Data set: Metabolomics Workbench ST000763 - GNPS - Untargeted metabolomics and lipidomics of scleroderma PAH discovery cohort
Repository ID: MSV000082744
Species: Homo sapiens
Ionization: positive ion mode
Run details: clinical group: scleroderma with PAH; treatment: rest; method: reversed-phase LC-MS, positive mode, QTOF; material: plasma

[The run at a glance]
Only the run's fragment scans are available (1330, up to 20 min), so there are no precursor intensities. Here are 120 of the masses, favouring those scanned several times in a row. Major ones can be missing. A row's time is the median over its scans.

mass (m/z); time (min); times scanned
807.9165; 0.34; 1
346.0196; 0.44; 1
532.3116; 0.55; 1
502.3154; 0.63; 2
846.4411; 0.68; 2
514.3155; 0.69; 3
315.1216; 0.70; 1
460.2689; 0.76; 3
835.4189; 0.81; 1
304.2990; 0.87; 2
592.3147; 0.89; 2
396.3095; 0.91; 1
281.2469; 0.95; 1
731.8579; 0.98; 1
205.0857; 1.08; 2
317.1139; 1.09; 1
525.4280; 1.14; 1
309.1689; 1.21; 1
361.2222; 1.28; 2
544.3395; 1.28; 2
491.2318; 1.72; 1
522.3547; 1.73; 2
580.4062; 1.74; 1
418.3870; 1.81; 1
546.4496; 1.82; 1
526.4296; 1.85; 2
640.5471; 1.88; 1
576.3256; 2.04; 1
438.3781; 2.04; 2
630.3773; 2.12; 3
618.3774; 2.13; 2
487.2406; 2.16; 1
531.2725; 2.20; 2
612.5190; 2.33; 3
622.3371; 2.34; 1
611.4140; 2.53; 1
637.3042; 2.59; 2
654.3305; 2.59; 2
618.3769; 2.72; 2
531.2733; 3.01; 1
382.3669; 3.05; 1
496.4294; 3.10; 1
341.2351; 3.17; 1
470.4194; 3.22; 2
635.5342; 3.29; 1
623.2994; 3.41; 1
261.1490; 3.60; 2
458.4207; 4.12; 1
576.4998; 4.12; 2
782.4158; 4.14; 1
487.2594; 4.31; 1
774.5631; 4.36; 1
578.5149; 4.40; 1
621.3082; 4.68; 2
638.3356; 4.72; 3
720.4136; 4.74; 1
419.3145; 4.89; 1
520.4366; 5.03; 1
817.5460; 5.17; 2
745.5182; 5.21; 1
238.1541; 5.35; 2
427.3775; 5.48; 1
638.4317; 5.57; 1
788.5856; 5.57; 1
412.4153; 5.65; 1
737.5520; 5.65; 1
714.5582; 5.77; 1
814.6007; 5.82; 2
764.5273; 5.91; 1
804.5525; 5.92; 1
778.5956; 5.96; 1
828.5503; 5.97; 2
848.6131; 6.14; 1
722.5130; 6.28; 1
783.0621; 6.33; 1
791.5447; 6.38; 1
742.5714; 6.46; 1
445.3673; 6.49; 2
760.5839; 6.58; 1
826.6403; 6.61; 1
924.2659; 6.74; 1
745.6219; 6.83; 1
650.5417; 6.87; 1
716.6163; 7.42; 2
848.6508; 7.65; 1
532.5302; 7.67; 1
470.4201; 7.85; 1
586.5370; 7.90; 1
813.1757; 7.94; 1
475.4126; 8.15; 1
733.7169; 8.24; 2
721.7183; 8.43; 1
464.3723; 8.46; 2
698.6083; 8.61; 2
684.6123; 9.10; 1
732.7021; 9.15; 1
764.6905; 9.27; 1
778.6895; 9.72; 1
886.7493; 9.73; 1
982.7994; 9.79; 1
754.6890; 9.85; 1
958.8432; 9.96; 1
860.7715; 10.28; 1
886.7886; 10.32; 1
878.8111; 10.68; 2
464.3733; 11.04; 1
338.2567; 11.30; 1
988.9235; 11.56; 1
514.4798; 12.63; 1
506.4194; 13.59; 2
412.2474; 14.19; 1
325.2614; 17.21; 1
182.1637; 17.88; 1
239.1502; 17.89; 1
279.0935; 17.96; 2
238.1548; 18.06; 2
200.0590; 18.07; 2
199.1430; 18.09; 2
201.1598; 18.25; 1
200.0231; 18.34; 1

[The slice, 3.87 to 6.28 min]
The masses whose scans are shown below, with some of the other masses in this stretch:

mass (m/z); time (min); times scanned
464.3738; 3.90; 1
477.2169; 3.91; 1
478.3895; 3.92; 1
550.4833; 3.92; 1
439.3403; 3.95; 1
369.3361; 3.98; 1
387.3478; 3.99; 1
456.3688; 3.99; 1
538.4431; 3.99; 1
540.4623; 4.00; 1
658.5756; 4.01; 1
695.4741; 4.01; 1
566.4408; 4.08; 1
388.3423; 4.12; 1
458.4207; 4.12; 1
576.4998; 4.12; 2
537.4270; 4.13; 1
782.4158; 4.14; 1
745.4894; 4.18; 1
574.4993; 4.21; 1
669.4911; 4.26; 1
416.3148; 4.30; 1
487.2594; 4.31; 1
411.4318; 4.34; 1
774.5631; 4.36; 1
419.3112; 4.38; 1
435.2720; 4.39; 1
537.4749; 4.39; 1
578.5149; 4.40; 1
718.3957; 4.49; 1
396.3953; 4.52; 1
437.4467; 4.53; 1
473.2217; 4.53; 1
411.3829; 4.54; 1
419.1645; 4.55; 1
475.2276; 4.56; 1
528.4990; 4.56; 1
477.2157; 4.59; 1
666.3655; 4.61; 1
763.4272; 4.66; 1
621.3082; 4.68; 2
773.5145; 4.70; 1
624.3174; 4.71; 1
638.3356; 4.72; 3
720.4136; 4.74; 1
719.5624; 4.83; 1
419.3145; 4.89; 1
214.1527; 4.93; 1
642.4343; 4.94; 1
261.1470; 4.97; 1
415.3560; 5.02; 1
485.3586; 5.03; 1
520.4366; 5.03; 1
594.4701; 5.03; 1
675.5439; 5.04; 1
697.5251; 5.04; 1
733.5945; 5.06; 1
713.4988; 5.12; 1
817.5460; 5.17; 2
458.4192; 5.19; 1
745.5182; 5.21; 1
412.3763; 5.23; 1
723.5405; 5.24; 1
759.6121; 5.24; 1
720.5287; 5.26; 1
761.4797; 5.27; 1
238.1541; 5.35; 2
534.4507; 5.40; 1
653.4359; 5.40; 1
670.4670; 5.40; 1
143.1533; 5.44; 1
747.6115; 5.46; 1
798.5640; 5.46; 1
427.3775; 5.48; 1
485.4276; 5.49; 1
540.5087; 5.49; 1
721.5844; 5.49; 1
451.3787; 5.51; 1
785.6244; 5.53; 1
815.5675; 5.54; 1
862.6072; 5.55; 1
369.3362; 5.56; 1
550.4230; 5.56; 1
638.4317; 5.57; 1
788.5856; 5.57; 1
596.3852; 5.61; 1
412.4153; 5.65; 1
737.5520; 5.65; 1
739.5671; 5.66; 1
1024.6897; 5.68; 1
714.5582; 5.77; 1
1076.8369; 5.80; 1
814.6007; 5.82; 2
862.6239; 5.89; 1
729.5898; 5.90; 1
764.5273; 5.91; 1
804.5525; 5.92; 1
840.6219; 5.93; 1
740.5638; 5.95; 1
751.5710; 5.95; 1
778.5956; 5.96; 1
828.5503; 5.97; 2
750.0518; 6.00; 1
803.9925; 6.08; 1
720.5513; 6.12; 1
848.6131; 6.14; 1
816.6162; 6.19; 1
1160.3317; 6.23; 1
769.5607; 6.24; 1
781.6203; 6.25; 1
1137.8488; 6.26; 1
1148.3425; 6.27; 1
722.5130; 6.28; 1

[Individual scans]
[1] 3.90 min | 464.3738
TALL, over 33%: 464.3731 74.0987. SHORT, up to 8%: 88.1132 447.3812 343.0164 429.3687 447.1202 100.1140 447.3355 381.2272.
Best ion formula, uncertain: C28H50NO4+. A better scan would help confirm this.

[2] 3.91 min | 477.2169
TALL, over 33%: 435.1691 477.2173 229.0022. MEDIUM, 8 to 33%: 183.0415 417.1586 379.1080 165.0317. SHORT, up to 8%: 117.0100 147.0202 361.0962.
Best ion formula, uncertain: C22H39O7P2+. (p = 0.74). Class: Benzene and substituted derivatives.
Peak assignments:
- 477.2173 C22H39O7P2+ precursor
- 435.1691 C19H33O7P2+ loss of C3H6
- 417.1586 C19H31O6P2+ loss of C3H8O
- 379.1080 C15H25O7P2+ loss of C7H14
- 229.0022 C5H11O6P2+
- 165.0317 C5H10O4P+
- 147.0202 C5H8O3P+

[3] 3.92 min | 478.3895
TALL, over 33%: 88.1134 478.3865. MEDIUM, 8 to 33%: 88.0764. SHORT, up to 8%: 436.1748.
Best ion formula, uncertain: C29H52NO4+. A better scan would help confirm this. (p = 0.86).
Peak assignments:
- 478.3865 C29H52NO4+ precursor
- 88.1134 C5H14N+
- 88.0764 C4H10NO+

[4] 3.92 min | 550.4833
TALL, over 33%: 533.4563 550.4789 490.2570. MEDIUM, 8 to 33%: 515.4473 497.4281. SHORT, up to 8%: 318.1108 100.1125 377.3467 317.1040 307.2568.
Ion C34H64NO4+, likely [M+NH4]+ of C34H60O4; structure open. (p = 0.90).
Peak assignments:
- 550.4789 C34H64NO4+ precursor
- 533.4563 C34H61O4+ loss of NH3
- 515.4473 C34H59O3+ loss of H2O + NH3

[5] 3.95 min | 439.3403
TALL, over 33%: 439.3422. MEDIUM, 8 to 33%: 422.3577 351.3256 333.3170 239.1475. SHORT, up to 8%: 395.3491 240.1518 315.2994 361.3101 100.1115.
Best ion formula, uncertain: C26H47O5+. A better scan would help confirm this.

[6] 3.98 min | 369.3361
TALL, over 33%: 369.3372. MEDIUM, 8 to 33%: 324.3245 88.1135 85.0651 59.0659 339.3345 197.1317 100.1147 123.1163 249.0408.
Best ion formula, uncertain: C23H45O3+. A better scan would help confirm this.

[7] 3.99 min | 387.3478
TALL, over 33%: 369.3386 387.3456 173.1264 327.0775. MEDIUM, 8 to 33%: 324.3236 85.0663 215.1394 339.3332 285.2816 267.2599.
Ion C23H47O4+, likely [M+H]+ of C23H46O4; structure open.

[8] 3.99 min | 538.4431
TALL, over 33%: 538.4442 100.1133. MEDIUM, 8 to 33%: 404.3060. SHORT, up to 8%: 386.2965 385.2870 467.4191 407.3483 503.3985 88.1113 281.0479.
Reads as siloxane background ion. A better scan would help confirm this. (p = 0.93)

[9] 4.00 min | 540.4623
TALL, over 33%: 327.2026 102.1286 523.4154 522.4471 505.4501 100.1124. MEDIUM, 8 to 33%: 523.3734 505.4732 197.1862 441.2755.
Best ion formula, uncertain: C32H62NO5+.

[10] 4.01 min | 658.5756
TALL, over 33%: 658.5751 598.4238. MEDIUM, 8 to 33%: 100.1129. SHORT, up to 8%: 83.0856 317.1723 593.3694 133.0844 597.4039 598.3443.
Low-mass fragments fit 100.1129 C6H14N+, 83.0856 C6H11+.

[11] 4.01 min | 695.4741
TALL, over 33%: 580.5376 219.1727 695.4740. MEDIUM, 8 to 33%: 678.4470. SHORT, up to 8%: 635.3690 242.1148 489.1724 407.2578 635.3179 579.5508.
Precursor ion composition C40H68N2NaO4S+; no structure assigned.
Peak assignments:
- 695.4740 C40H68N2NaO4S+ precursor
- 242.1148 C13H17NNaO2+
- 219.1727 C13H24NaO+

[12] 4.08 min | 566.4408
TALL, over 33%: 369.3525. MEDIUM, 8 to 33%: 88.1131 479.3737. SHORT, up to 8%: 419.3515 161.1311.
Ion C33H60NO6+, likely [M+NH4]+ of C33H56O6; structure open. (p = 0.87). Class: Steroids and steroid derivatives.
Candidates for C33H56O6 [M+NH4]+, with the chance of each:
- cholesteryl galactoside, CC(C)CCCC(C)C1CCC2C3CC=C4CC(OC5OC(CO)C(O)C(O)C5O)CCC4(C)C3CCC12C (44%)
- CC(C)CCCC(C)C1CCC2C3CC=C4CC(OC5C(O)OC(CO)C(O)C5O)CCC4(C)C3CCC12C (9%)
- CCC(C)CCC(C)C1CCC2C3CC=C4CC(OC5OC(CO)C(O)C(O)C5O)CCC4(C)C3CCC12C (5%)
- none of these (42%)
Peak assignments:
- 479.3737 C29H51O5+ loss of C4H9NO
- 369.3525 C27H45+ loss of C6H15NO6

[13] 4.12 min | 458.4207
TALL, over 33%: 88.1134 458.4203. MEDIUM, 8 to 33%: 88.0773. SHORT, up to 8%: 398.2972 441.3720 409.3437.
Tentative formulas, best first: C27H56NO4+, score 0.77. Low-mass fragments fit 88.1134 C5H14N+.

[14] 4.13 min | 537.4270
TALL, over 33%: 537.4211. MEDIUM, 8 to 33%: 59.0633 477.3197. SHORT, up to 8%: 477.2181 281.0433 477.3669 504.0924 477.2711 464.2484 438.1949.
Not annotated.

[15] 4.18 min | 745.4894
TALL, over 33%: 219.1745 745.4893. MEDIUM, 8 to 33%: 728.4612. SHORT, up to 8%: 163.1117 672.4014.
[M+NH4]+ of C44H61N3O6; best candidate, uncertain: CC(C)(C)c1cc(Cn2c(=O)n(Cc3cc(C(C)(C)C)c(O)c(C(C)(C)C)c3)c(=O)n(Cc3cc(C(C)(C)C)c(O)c(C(C)(C)C)c3)c2=O)ccc1O. (p = 0.67). Class: Benzene and substituted derivatives.
Candidates for C44H61N3O6 [M+NH4]+, with the chance of each:
- CC(C)(C)c1cc(Cn2c(=O)n(Cc3cc(C(C)(C)C)c(O)c(C(C)(C)C)c3)c(=O)n(Cc3cc(C(C)(C)C)c(O)c(C(C)(C)C)c3)c2=O)ccc1O (67%)
- none of these (33%)
Peak assignments:
- 745.4893 C44H65N4O6+ precursor
- 728.4612 C44H62N3O6+ loss of NH3
- 219.1745 C15H23O+
- 163.1117 C11H15O+

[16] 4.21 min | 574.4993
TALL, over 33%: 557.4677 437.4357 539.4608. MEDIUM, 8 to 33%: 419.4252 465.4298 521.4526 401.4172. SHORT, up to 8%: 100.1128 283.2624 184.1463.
Best ion formula, uncertain: C33H68NO6+. A better scan would help confirm this.

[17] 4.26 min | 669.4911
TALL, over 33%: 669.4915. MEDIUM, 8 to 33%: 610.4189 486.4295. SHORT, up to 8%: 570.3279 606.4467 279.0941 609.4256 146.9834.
A weak lead: SM 30:1;O2, C35H71N2O6P, [M+Na]+. (p = 0.53).
Peak assignments:
- 669.4915 C35H71N2NaO6P+ precursor
- 610.4189 C32H62NNaO6P+ loss of C3H9N

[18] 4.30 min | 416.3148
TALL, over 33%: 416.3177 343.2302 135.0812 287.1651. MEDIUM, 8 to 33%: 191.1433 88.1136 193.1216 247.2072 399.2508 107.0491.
The ion is C26H42NO3+. (p = 0.93).
Peak assignments:
- 416.3177 C26H42NO3+ precursor
- 343.2302 C22H31O3+ loss of C4H11N
- 287.1651 C18H23O3+ loss of C8H19N
- 247.2072 C17H27O+ loss of C9H15NO2
- 193.1216 C12H17O2+
- 191.1433 C13H19O+
- 135.0812 C9H11O+
- 107.0491 C7H7O+

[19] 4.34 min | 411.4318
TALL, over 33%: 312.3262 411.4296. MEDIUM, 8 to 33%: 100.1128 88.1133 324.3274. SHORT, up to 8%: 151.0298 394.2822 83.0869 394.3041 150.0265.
The ion is C26H55N2O+. (p = 0.94).
Peak assignments:
- 411.4296 C26H55N2O+ precursor
- 324.3274 C21H42NO+ loss of C5H13N
- 312.3262 C20H42NO+ loss of C6H13N
- 100.1128 C6H14N+
- 88.1133 C5H14N+

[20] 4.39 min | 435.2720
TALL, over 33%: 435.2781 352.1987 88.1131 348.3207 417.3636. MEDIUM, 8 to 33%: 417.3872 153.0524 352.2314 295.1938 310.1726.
Low-mass fragments fit 88.1131 C5H14N+.

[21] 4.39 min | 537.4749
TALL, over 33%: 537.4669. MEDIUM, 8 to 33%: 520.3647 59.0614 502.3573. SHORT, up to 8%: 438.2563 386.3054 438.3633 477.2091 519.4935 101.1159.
Low-mass fragments fit 59.0614 C2H7N2+.

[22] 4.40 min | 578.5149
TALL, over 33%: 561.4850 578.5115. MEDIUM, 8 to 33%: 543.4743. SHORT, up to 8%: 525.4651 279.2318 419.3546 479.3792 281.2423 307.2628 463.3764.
Ion C36H68NO4+, likely [M+NH4]+ of C36H64O4; structure open. (p = 0.87). Class: Fatty Acyls.
Peak assignments:
- 578.5115 C36H68NO4+ precursor
- 561.4850 C36H65O4+ loss of NH3
- 543.4743 C36H63O3+ loss of H2O + NH3
- 525.4651 C36H61O2+ loss of 2 H2O + NH3

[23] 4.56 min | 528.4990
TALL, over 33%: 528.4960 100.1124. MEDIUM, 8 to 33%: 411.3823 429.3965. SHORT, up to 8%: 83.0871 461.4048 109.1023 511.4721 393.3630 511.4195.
Precursor ion composition C32H66NO4+; no structure assigned.
Peak assignments:
- 528.4960 C32H66NO4+ precursor
- 511.4721 C32H63O4+ loss of NH3
- 429.3965 C26H53O4+ loss of C6H13N
- 411.3823 C26H51O3+ loss of C6H15NO
- 109.1023 C8H13+

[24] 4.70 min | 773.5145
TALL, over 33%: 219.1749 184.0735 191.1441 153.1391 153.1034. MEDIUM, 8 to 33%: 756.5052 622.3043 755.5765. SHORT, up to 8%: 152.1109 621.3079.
Low-mass fragments fit 153.1391 C9H17N2+, 153.1034 C8H13N2O+.

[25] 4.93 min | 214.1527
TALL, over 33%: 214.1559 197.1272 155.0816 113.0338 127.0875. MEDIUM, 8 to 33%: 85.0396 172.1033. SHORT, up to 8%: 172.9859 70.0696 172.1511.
Best ion formula, uncertain: C10H20N3O2+. (p = 0.74).
Peak assignments:
- 214.1559 C10H20N3O2+ precursor
- 197.1272 C10H17N2O2+ loss of NH3
- 155.0816 C7H11N2O2+ loss of C3H9N
- 127.0875 C6H11N2O+ loss of C4H9NO
- 113.0338 C4H5N2O2+ loss of C6H15N
- 85.0396 C3H5N2O+ loss of C7H15NO

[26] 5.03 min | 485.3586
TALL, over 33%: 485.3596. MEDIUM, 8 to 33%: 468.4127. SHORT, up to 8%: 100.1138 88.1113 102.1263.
Best ion formula, uncertain: C29H50NaO4+. This ion alone may not settle the call.

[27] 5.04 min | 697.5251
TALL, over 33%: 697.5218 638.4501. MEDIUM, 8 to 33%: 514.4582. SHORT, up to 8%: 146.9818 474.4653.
[M+Na]+ of SM 32:1;O2, C37H75N2O6P. (p = 0.96).
Peak assignments:
- 697.5218 C37H75N2NaO6P+ precursor
- 638.4501 C34H66NNaO6P+ loss of C3H9N

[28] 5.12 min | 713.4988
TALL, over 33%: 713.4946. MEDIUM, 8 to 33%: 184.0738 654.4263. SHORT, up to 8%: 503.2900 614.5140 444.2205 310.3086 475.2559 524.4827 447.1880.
Elutes with scan 27, and the two masses fit one molecule, C37H75N2O6P, as [M+Na]+ there and [M+K]+ here. A weak lead: SM 32:1;O2, C37H75N2O6P, [M+K]+. This ion alone may not settle the call. (p = 0.66).
Peak assignments:
- 713.4946 C37H75KN2O6P+ precursor
- 654.4263 C34H66KNO6P+ loss of C3H9N
- 524.4827 C36H62NO+
- 503.2900 C24H49KO6P+
- 475.2559 C22H45KO6P+
- 310.3086 C20H40NO+

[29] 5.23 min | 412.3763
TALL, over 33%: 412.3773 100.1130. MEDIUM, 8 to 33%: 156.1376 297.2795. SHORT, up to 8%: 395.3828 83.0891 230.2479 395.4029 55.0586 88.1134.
The ion is C25H50NO3+. (p = 0.98).
Peak assignments:
- 412.3773 C25H50NO3+ precursor
- 297.2795 C19H37O2+ loss of C6H13NO
- 230.2479 C14H32NO+ loss of C11H18O2
- 156.1376 C9H18NO+
- 100.1130 C6H14N+
- 88.1134 C5H14N+

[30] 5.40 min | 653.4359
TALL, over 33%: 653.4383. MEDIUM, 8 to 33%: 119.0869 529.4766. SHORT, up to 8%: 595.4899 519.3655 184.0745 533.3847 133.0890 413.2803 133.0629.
Best ion formula, uncertain: C40H61O7+. This ion alone may not settle the call. (p = 0.64).
Peak assignments:
- 653.4383 C40H61O7+ precursor
- 533.3847 C32H53O6+ loss of C8H8O
- 119.0869 C9H11+

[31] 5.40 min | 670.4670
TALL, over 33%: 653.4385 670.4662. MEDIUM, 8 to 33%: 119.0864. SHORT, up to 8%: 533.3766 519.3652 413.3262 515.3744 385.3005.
Ion C40H64NO7+, likely [M+NH4]+ of C40H60O7; structure open. (p = 0.79).
Peak assignments:
- 670.4662 C40H64NO7+ precursor
- 653.4385 C40H61O7+ loss of NH3
- 519.3652 C31H51O6+ loss of C9H13NO
- 119.0864 C9H11+

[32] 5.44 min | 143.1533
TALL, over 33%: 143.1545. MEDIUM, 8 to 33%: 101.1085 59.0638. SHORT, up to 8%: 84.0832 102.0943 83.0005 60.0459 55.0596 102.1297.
Ion C8H19N2+, likely [M+H]+ of C8H18N2; structure open.

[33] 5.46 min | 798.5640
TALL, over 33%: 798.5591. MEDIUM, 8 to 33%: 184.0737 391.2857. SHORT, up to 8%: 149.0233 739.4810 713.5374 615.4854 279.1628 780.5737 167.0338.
Probably PC 36:4;O, C44H80NO9P, as [M+H]+. (p = 0.74).
Peak assignments:
- 798.5591 C44H81NO9P+ precursor
- 391.2857 C24H39O4+
- 184.0737 C5H15NO4P+
- 167.0338 C8H7O4+
- 149.0233 C8H5O3+

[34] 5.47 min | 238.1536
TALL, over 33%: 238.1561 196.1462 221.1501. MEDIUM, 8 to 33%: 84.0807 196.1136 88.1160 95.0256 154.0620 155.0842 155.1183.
Low-mass fragments fit 84.0807 C5H10N+. Possible markers: 84.0807 (lysine or pipecolate immonium).

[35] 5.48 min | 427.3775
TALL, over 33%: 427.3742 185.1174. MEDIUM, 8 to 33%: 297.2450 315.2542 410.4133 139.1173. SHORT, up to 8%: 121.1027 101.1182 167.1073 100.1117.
Tentative formulas, best first: C26H51O4+, score 0.77. Top candidate: [M+H]+ of C26H50O4. Assuming C26H51O4+: assigned product ions: 315.2542 C18H35O4+, 297.2450 C18H33O3+, 185.1174 C10H17O3+, 167.1073 C10H15O2+, 121.1027 C9H13+.

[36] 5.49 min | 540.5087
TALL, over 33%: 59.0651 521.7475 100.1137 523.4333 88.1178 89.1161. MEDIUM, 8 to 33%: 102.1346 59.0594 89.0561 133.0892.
Low-mass fragments fit 100.1137 C6H14N+, 59.0594 C2H7N2+.

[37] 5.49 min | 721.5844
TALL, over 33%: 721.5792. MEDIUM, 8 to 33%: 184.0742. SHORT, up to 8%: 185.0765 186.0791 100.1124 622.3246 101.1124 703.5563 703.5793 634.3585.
Tentative formulas, best first: C39H82N2O7P+, score 0.15.

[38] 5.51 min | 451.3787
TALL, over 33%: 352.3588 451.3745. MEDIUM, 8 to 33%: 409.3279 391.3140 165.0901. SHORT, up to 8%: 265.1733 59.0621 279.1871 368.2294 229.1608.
Best ion formula, uncertain: C28H51O4+. A better scan would help confirm this. Much of the strong signal is not assigned to this ion.

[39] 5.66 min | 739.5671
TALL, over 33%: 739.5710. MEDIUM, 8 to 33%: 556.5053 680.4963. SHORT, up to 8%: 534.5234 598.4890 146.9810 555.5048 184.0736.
Ion C40H81N2NaO6P+, likely [M+Na]+ of C40H81N2O6P; structure open. (p = 0.88).
Peak assignments:
- 739.5710 C40H81N2NaO6P+ precursor
- 680.4963 C37H72NNaO6P+ loss of C3H9N

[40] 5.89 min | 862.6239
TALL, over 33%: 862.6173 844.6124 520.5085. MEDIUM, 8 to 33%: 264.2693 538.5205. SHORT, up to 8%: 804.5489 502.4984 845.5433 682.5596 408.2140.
Best formula C46H87NO13 as [M+H]+; not identified further.
Peak assignments:
- 862.6173 C46H88NO13+ precursor
- 844.6124 C46H86NO12+ loss of H2O
- 804.5489 C42H78NO13+ loss of C4H10
- 682.5596 C40H76NO7+ loss of C6H12O6
- 538.5205 C34H68NO3+
- 520.5085 C34H66NO2+
- 502.4984 C34H64NO+
- 264.2693 C18H34N+

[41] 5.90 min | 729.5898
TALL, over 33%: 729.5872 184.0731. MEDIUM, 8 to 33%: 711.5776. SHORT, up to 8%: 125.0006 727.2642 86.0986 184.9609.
sphingomyelin; SM 36:2;O2; C41H81N2O6P; [M+H]+. Only the total of carbons and double bonds is known.
Peak assignments:
- 729.5872 C41H82N2O6P+ precursor
- 711.5776 C41H80N2O5P+ loss of H2O
- 184.0731 C5H15NO4P+
- 125.0006 C2H6O4P+

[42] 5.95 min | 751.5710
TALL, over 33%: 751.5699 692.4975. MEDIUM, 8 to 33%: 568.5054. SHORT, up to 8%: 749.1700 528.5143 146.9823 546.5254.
Elutes with scan 41, and the two masses fit one molecule, C41H81N2O6P, as [M+H]+ there and [M+Na]+ here. The ion is then C41H81N2NaO6P+.
Peak assignments:
- 751.5699 C41H81N2NaO6P+ precursor
- 692.4975 C38H72NNaO6P+ loss of C3H9N

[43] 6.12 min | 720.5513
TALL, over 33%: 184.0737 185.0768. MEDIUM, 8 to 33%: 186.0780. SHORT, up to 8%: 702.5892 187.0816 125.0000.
Level 3: PC 31:0 | C39H78NO8P | [M+H]+.
Peak assignments:
- 184.0737 C5H15NO4P+

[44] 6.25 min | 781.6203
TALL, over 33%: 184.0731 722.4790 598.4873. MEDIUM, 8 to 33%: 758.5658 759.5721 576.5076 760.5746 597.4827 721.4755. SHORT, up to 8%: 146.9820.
[M+H]+ of SM 40:4;O2, C45H85N2O6P. (p = 0.97).
Peak assignments:
- 184.0731 C5H15NO4P+

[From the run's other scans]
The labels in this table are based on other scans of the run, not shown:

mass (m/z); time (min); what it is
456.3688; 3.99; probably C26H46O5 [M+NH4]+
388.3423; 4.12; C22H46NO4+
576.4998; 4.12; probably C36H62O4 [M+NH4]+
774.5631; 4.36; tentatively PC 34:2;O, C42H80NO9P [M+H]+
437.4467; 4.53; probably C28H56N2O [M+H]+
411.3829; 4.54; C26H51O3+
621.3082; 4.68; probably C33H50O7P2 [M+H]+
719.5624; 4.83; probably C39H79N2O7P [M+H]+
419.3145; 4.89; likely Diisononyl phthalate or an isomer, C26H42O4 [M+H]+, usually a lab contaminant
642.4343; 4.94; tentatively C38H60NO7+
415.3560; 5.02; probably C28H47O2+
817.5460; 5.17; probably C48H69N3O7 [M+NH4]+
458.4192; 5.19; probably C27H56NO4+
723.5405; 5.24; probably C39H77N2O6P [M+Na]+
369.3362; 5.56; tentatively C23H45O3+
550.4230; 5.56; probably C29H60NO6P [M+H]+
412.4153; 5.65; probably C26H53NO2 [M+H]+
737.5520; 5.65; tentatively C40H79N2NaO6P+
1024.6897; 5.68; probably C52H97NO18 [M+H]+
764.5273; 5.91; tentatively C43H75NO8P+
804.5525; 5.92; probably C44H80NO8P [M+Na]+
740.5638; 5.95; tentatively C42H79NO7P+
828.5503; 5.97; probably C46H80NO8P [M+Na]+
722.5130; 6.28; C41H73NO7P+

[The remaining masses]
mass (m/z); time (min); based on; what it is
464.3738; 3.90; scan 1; tentatively C28H50NO4+
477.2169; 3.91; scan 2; tentatively C22H39O7P2+
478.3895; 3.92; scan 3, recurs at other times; tentatively C29H52NO4+ (perhaps background, or a peak's tail)
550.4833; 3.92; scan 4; probably C34H60O4 [M+NH4]+
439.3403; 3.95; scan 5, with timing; probably [M+H]+ of the molecule that gives 456.3688 (C26H46O5)
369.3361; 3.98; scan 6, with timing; probably [M+H-H2O]+ of the molecule that gives 387.3478 (C23H46O4)
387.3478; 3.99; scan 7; probably C23H46O4 [M+H]+
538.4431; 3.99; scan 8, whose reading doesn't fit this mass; unassigned
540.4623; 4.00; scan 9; tentatively C32H62NO5+
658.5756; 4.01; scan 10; unassigned
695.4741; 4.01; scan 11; C40H68N2NaO4S+
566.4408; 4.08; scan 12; probably C33H56O6 [M+NH4]+
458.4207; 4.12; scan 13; unassigned
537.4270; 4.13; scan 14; unassigned
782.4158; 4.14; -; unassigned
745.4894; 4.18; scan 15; tentatively CC(C)(C)c1cc(Cn2c(=O)n(Cc3cc(C(C)(C)C)c(O)c(C(C)(C)C)c3)c(=O)n(Cc3cc(C(C)(C)C)c(O)c(C(C)(C)C)c3)c2=O)ccc1O, C44H61N3O6 [M+NH4]+, usually a lab contaminant
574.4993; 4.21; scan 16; tentatively C33H68NO6+
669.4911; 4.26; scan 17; tentatively SM 30:1;O2, C35H71N2O6P [M+Na]+
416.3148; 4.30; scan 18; C26H42NO3+
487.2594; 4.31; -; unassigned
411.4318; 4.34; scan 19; C26H55N2O+
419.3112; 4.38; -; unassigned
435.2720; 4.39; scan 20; unassigned
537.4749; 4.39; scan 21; unassigned
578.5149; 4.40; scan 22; probably C36H64O4 [M+NH4]+
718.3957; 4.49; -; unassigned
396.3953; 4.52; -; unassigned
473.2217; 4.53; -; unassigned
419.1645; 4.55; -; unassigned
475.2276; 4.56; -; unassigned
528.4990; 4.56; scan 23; C32H66NO4+
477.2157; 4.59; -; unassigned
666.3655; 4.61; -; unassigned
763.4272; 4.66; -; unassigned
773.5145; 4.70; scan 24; unassigned
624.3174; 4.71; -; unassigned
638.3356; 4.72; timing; probably [M+NH4]+ of the molecule that gives 621.3082 (C33H50O7P2)
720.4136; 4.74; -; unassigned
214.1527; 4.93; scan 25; tentatively C10H20N3O2+
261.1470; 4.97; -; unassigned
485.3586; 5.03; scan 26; tentatively C29H50NaO4+
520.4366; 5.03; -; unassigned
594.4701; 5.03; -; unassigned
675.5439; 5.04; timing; probably [M+H]+ of the molecule that gives 697.5251 (SM 32:1;O2)
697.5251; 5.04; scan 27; SM 32:1;O2, C37H75N2O6P [M+Na]+
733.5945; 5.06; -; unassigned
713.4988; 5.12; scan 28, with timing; probably [M+K]+ of the molecule that gives 697.5251 (SM 32:1;O2)
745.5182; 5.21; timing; probably [M+2Na-H]+ of the molecule that gives 723.5405 (C39H77N2O6P)
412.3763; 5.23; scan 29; C25H50NO3+
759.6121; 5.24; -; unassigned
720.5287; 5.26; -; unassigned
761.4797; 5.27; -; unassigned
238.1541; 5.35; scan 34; unassigned
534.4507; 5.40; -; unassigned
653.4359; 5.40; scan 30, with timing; probably [M+H]+ of the molecule that gives 670.4670 (C40H60O7)
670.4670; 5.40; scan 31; probably C40H60O7 [M+NH4]+
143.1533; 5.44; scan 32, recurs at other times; probably C8H18N2 [M+H]+ (perhaps background, or a peak's tail)
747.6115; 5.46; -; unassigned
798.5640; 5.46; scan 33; likely PC 36:4;O, C44H80NO9P [M+H]+
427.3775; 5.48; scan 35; unassigned
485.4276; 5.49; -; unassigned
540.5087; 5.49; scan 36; unassigned
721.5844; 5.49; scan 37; unassigned
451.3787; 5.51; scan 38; tentatively C28H51O4+ (the spectrum may be mixed)
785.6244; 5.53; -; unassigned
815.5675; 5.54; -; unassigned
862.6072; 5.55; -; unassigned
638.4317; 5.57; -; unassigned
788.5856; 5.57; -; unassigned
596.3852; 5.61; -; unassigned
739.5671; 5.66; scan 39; probably C40H81N2O6P [M+Na]+
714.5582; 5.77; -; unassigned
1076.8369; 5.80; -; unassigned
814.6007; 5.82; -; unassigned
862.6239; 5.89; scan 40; probably C46H87NO13 [M+H]+
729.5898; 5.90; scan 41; SM 36:2;O2, C41H81N2O6P [M+H]+
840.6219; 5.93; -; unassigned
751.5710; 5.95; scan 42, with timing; probably [M+Na]+ of the molecule that gives 729.5898 (SM 36:2;O2)
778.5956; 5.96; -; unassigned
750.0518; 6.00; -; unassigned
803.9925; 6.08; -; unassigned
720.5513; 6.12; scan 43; PC 31:0, C39H78NO8P [M+H]+
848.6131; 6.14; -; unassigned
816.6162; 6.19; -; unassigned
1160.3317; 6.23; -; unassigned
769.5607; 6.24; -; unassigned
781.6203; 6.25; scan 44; SM 40:4;O2, C45H85N2O6P [M+H]+
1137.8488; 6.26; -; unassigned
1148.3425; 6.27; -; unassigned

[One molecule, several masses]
- At 3.99 min, 2 masses probably come from one molecule, C23H46O4: 387.3478 [M+H]+ and 369.3361 [M+H-H2O]+.
- At 3.99 min, 2 masses probably come from one molecule, C26H46O5: 456.3688 [M+NH4]+ and 439.3403 [M+H]+.
- At 4.68 min, 2 masses probably come from one molecule, C33H50O7P2: 621.3082 [M+H]+ and 638.3356 [M+NH4]+.
- At 5.04 min, 3 masses probably come from one molecule, SM 32:1;O2 (C37H75N2O6P): 697.5251 [M+Na]+, 675.5439 [M+H]+ and 713.4988 [M+K]+.
- At 5.24 min, 2 masses probably come from one molecule, C39H77N2O6P: 723.5405 [M+Na]+ and 745.5182 [M+2Na-H]+.
- At 5.40 min, 2 masses probably come from one molecule, C40H60O7: 670.4670 [M+NH4]+ and 653.4359 [M+H]+.
- At 5.90 min, 2 masses probably come from one molecule, SM 36:2;O2 (C41H81N2O6P): 729.5898 [M+H]+ and 751.5710 [M+Na]+.